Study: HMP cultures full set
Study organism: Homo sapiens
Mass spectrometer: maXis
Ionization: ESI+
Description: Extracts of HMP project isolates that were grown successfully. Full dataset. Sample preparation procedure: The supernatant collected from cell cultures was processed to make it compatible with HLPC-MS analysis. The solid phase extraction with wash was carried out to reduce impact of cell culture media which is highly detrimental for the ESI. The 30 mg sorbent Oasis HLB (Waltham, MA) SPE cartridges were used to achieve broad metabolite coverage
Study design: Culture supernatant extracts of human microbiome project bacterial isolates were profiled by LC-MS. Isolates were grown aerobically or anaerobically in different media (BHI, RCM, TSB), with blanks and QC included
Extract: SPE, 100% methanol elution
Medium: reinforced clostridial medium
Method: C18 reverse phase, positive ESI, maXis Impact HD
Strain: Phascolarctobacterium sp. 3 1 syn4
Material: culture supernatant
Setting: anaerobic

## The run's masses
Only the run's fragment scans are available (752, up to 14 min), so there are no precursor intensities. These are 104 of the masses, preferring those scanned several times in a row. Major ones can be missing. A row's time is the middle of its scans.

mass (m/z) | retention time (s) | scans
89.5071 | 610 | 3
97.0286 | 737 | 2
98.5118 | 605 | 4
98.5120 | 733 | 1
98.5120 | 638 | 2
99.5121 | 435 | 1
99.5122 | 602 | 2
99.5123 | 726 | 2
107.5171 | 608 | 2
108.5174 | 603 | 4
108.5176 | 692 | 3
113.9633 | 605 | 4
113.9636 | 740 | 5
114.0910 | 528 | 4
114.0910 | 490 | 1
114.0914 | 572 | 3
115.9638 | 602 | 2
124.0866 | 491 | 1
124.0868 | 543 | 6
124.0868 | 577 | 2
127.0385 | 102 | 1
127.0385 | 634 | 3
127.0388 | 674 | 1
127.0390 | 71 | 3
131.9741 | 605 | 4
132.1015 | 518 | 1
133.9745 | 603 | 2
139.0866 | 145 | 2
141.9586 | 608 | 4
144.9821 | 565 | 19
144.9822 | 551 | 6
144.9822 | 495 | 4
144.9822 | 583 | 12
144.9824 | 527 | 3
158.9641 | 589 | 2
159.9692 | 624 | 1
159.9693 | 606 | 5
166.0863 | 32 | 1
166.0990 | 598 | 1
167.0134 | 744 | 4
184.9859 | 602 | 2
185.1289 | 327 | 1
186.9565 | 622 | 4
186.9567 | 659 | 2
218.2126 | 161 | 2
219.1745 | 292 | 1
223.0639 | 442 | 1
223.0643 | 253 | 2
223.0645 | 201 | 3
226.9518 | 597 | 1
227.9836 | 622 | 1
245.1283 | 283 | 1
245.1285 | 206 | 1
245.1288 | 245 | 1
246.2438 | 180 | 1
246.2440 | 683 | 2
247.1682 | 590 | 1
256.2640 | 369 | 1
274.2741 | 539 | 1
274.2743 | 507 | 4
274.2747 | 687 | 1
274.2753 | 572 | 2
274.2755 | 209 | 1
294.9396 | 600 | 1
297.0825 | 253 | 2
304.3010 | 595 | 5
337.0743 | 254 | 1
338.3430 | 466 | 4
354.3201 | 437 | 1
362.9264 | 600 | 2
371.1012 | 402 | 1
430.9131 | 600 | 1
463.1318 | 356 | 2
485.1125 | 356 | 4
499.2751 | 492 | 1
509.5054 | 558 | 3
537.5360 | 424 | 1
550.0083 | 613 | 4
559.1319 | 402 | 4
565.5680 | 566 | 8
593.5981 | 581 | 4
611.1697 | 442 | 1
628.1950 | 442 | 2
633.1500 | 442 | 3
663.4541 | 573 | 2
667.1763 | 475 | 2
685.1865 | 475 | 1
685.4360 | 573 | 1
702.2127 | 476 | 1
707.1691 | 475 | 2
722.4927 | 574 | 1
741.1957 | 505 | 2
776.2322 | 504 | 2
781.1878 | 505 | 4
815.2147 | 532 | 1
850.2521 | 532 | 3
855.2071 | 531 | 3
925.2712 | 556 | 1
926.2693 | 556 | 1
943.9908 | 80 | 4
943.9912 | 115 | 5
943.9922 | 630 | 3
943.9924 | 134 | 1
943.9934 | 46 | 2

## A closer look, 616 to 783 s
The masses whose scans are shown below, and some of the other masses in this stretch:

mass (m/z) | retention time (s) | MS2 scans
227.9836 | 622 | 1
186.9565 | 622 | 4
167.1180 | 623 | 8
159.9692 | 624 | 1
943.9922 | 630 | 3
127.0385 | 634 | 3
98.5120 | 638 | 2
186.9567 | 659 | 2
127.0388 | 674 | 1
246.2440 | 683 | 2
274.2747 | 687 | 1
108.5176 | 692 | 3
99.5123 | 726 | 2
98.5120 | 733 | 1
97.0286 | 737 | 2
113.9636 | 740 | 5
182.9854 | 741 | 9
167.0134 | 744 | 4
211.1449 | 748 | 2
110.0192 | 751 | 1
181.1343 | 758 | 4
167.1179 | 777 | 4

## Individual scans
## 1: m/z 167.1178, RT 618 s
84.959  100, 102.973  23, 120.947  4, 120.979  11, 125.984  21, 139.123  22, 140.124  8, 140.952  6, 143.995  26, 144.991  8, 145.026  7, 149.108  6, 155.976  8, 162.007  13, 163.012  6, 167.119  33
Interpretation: Best ion formula, uncertain: C9H15N2O+. A better scan would help confirm this. Some main peaks are unassigned, so the spectrum may be mixed.

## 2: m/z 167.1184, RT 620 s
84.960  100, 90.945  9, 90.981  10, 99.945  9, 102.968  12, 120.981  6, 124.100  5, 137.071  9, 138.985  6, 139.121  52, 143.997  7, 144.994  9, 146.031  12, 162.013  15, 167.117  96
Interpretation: Best ion formula, uncertain: C9H15N2O+. A better scan would help confirm this. Some main peaks are unassigned, so the spectrum may be mixed.

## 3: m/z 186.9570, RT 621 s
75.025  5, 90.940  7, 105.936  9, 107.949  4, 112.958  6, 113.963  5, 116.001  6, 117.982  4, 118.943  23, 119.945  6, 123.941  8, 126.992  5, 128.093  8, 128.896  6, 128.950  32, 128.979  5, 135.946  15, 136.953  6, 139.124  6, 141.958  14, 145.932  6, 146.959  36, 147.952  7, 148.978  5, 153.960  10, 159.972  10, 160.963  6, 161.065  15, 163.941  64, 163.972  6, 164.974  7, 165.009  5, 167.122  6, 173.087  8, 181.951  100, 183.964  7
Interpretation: Reads as inorganic or metal-containing ion.

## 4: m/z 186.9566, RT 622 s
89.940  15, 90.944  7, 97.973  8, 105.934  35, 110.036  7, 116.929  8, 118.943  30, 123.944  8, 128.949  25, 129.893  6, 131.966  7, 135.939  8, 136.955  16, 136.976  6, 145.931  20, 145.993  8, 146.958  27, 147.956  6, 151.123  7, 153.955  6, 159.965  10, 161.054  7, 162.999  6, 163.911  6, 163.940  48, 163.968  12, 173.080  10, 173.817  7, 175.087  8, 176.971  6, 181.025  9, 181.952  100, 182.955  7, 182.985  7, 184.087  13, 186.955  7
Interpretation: Reads as inorganic or metal-containing ion. A better scan would help confirm this.

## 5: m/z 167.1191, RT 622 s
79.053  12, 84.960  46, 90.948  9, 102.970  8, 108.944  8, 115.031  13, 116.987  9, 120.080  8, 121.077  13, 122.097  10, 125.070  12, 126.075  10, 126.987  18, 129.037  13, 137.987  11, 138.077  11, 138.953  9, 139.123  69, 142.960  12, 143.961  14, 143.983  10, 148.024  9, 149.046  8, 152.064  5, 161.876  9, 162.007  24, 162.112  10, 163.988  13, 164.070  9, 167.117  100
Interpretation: Best ion formula, uncertain: C9H15N2O+. A better scan would help confirm this.

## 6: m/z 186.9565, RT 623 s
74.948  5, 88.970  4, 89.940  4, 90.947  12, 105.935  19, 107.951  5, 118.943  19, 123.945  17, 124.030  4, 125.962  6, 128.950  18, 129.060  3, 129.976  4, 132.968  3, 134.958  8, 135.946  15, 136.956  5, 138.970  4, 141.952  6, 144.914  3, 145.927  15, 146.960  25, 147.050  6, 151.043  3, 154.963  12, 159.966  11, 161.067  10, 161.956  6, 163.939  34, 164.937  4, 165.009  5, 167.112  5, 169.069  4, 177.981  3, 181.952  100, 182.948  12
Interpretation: Reads as inorganic or metal-containing ion.

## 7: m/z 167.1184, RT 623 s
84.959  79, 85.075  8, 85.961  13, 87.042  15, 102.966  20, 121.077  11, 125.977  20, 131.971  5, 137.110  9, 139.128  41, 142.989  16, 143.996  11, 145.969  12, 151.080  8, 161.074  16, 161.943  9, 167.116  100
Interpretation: Best ion formula, uncertain: C9H15N2O+. A better scan would help confirm this. Some main peaks are unassigned, so the spectrum may be mixed.

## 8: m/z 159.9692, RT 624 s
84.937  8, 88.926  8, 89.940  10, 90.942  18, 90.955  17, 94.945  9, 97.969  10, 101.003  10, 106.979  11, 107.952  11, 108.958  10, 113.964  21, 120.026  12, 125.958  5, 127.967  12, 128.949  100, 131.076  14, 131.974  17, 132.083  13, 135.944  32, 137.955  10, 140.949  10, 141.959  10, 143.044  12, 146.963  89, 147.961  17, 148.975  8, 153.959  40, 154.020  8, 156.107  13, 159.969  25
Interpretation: Reads as inorganic or metal-containing ion.

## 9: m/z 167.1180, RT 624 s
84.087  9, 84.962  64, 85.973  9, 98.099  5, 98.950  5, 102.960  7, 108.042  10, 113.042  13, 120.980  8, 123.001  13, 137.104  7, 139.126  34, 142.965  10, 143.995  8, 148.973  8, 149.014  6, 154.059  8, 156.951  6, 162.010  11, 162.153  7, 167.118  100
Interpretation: Best ion formula, uncertain: C9H15N2O+. A better scan would help confirm this.

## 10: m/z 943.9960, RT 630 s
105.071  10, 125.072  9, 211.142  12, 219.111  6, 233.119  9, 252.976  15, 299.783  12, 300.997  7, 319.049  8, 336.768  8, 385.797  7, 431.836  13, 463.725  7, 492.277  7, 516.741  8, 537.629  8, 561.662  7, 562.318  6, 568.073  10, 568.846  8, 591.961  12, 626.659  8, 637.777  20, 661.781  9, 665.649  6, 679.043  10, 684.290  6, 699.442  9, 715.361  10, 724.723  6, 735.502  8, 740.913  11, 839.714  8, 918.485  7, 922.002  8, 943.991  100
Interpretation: Losses from the precursor: C8H13NO5 to 740.913.

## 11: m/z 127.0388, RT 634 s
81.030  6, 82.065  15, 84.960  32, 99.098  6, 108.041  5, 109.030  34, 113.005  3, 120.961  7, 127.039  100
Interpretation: Best ion formula, uncertain: C6H7O3+. A better scan would help confirm this.

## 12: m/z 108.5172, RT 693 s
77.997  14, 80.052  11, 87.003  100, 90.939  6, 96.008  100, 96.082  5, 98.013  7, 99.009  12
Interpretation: Unassigned.

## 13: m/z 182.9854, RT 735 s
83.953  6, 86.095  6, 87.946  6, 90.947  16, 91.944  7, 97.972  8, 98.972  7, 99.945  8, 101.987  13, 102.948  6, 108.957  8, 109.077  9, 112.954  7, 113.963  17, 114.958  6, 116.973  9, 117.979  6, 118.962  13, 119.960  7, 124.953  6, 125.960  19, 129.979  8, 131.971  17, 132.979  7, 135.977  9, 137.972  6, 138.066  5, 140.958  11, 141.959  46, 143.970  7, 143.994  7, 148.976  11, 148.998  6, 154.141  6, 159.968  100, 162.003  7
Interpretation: Reads as inorganic or metal-containing ion. A better scan would help confirm this.

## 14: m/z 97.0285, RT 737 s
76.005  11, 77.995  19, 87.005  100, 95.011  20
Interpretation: Best ion formula, uncertain: C5H5O2+. A better scan would help confirm this.

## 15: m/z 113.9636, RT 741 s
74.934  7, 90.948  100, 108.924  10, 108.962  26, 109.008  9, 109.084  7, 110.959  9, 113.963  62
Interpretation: Probably not a sample metabolite as such: iron adduct ion, FeC2H4NO+. A better scan would help confirm this.

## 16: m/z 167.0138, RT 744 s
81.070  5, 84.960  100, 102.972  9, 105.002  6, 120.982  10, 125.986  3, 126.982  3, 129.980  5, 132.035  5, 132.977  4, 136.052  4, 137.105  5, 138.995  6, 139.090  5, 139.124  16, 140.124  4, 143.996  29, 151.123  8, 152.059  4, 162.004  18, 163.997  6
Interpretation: Reads as inorganic or metal-containing ion. A better scan would help confirm this.

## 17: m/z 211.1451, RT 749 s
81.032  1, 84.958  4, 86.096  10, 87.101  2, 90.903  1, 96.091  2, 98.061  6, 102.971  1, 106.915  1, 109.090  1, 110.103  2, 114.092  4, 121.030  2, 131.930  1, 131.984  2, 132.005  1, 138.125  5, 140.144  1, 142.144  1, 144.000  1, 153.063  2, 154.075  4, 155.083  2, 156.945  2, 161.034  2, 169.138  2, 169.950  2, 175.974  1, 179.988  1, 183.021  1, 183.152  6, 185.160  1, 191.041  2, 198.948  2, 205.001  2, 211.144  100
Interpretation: Tentatively Cyclo(proline-leucine), CC(C)CC1NC(=O)C2CCCN2C1=O or a related isomer (C11H18N2O2, [M+H]+).

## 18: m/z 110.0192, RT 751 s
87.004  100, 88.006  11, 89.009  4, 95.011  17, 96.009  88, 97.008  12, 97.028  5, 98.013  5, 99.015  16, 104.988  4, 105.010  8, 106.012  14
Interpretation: Reads as inorganic or metal-containing ion. A better scan would help confirm this.

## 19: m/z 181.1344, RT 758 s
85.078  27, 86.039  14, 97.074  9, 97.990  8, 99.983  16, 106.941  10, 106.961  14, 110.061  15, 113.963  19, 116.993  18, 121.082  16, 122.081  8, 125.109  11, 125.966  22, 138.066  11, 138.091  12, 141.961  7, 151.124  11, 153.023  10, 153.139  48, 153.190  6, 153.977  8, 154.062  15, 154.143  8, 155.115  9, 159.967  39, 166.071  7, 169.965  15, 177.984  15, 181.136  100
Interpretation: Losses from the precursor: CO to 153.139, CH2O to 151.124.

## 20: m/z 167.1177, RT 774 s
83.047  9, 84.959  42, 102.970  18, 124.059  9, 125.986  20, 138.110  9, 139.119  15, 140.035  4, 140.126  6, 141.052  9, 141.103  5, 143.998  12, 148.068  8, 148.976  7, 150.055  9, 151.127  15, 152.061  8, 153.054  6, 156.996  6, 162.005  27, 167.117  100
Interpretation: Best ion formula, uncertain: C9H15N2O+. A better scan would help confirm this. Some main peaks are unassigned, so the spectrum may be mixed.

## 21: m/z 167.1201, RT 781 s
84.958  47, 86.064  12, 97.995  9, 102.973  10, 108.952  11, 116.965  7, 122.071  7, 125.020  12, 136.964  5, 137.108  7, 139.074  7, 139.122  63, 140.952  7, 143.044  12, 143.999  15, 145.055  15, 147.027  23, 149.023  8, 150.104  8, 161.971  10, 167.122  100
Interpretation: No annotation.

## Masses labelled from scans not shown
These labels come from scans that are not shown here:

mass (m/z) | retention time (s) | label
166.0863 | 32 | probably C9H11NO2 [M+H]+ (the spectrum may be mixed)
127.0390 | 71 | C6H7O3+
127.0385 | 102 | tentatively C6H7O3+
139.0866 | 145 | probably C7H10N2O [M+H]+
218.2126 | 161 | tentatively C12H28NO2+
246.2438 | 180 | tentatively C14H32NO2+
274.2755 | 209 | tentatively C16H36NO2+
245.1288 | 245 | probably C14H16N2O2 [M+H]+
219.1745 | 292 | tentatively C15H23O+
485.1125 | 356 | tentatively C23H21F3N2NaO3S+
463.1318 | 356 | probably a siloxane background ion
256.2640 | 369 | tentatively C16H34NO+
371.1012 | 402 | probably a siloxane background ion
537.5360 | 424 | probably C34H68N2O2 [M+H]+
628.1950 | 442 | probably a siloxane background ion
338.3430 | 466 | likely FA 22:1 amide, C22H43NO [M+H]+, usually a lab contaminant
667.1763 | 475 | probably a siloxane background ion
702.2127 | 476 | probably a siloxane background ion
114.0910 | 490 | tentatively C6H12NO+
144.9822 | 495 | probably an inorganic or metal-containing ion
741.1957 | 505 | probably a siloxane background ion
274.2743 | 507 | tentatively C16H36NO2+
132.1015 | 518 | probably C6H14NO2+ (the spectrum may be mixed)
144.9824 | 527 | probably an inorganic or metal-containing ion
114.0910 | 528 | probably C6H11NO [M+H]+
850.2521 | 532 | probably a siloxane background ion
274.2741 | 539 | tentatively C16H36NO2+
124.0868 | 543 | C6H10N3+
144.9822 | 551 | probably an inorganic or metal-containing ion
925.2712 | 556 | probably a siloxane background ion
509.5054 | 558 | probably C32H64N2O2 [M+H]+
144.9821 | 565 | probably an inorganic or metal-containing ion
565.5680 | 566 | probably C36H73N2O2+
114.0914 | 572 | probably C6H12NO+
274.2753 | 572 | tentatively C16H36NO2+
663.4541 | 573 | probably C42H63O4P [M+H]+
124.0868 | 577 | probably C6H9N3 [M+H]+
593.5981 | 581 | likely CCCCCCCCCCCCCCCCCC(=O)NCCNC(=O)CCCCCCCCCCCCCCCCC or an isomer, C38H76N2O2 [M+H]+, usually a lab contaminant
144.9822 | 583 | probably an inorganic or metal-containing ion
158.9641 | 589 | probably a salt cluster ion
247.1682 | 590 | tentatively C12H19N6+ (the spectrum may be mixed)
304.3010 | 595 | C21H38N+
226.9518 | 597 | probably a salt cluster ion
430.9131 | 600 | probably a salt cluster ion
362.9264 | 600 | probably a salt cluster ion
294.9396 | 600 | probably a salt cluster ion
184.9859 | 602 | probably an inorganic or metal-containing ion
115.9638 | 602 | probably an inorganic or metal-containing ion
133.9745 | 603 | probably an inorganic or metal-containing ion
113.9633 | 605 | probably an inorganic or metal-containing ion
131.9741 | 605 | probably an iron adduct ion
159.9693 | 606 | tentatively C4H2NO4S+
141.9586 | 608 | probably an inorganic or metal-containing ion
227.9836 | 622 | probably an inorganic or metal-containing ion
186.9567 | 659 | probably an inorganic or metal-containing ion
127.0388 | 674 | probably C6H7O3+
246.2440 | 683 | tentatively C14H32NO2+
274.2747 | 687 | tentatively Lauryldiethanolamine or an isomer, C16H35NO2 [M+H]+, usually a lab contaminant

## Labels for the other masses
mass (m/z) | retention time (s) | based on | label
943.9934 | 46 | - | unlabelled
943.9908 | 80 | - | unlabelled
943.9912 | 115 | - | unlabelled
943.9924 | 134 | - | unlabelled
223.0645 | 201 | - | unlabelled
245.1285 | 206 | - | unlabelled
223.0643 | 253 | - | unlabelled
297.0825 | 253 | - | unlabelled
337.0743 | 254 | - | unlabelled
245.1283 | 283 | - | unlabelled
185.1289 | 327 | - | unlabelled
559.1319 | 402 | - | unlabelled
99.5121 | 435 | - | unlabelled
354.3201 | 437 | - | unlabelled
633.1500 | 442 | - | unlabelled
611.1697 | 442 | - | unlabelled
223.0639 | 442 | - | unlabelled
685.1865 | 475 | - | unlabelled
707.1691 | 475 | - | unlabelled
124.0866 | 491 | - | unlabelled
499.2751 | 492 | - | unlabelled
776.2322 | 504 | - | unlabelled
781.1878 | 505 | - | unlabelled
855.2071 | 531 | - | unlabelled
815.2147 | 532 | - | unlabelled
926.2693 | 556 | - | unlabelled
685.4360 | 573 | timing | probably [M+Na]+ of the molecule that gives 663.4541 (C42H63O4P)
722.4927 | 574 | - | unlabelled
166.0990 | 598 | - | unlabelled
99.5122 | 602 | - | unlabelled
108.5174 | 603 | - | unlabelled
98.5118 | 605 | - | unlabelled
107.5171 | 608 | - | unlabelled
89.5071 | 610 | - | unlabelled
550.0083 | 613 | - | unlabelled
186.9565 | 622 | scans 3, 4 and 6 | probably an inorganic or metal-containing ion
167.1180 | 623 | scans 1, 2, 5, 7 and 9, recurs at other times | tentatively C9H15N2O+ (the spectrum may be mixed) (perhaps background, or a peak's tail)
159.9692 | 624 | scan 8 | probably an inorganic or metal-containing ion
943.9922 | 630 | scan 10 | unlabelled
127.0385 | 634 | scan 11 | tentatively C6H7O3+
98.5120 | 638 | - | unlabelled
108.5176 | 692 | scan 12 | unlabelled
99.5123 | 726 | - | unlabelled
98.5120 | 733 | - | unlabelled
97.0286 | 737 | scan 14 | tentatively C5H5O2+
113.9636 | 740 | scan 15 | probably an iron adduct ion
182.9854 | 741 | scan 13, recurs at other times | probably an inorganic or metal-containing ion (perhaps background, or a peak's tail)
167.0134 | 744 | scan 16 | probably an inorganic or metal-containing ion
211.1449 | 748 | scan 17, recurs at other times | tentatively Cyclo(proline-leucine) or an isomer, C11H18N2O2 [M+H]+ (perhaps background, or a peak's tail)
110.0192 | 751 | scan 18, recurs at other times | probably an inorganic or metal-containing ion (perhaps background, or a peak's tail)
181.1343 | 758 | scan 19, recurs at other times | unlabelled (perhaps background, or a peak's tail)
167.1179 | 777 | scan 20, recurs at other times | tentatively C9H15N2O+ (the spectrum may be mixed) (perhaps background, or a peak's tail)

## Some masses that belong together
- At 573 s, 2 masses probably come from one molecule, C42H63O4P: 663.4541 [M+H]+ and 685.4360 [M+Na]+.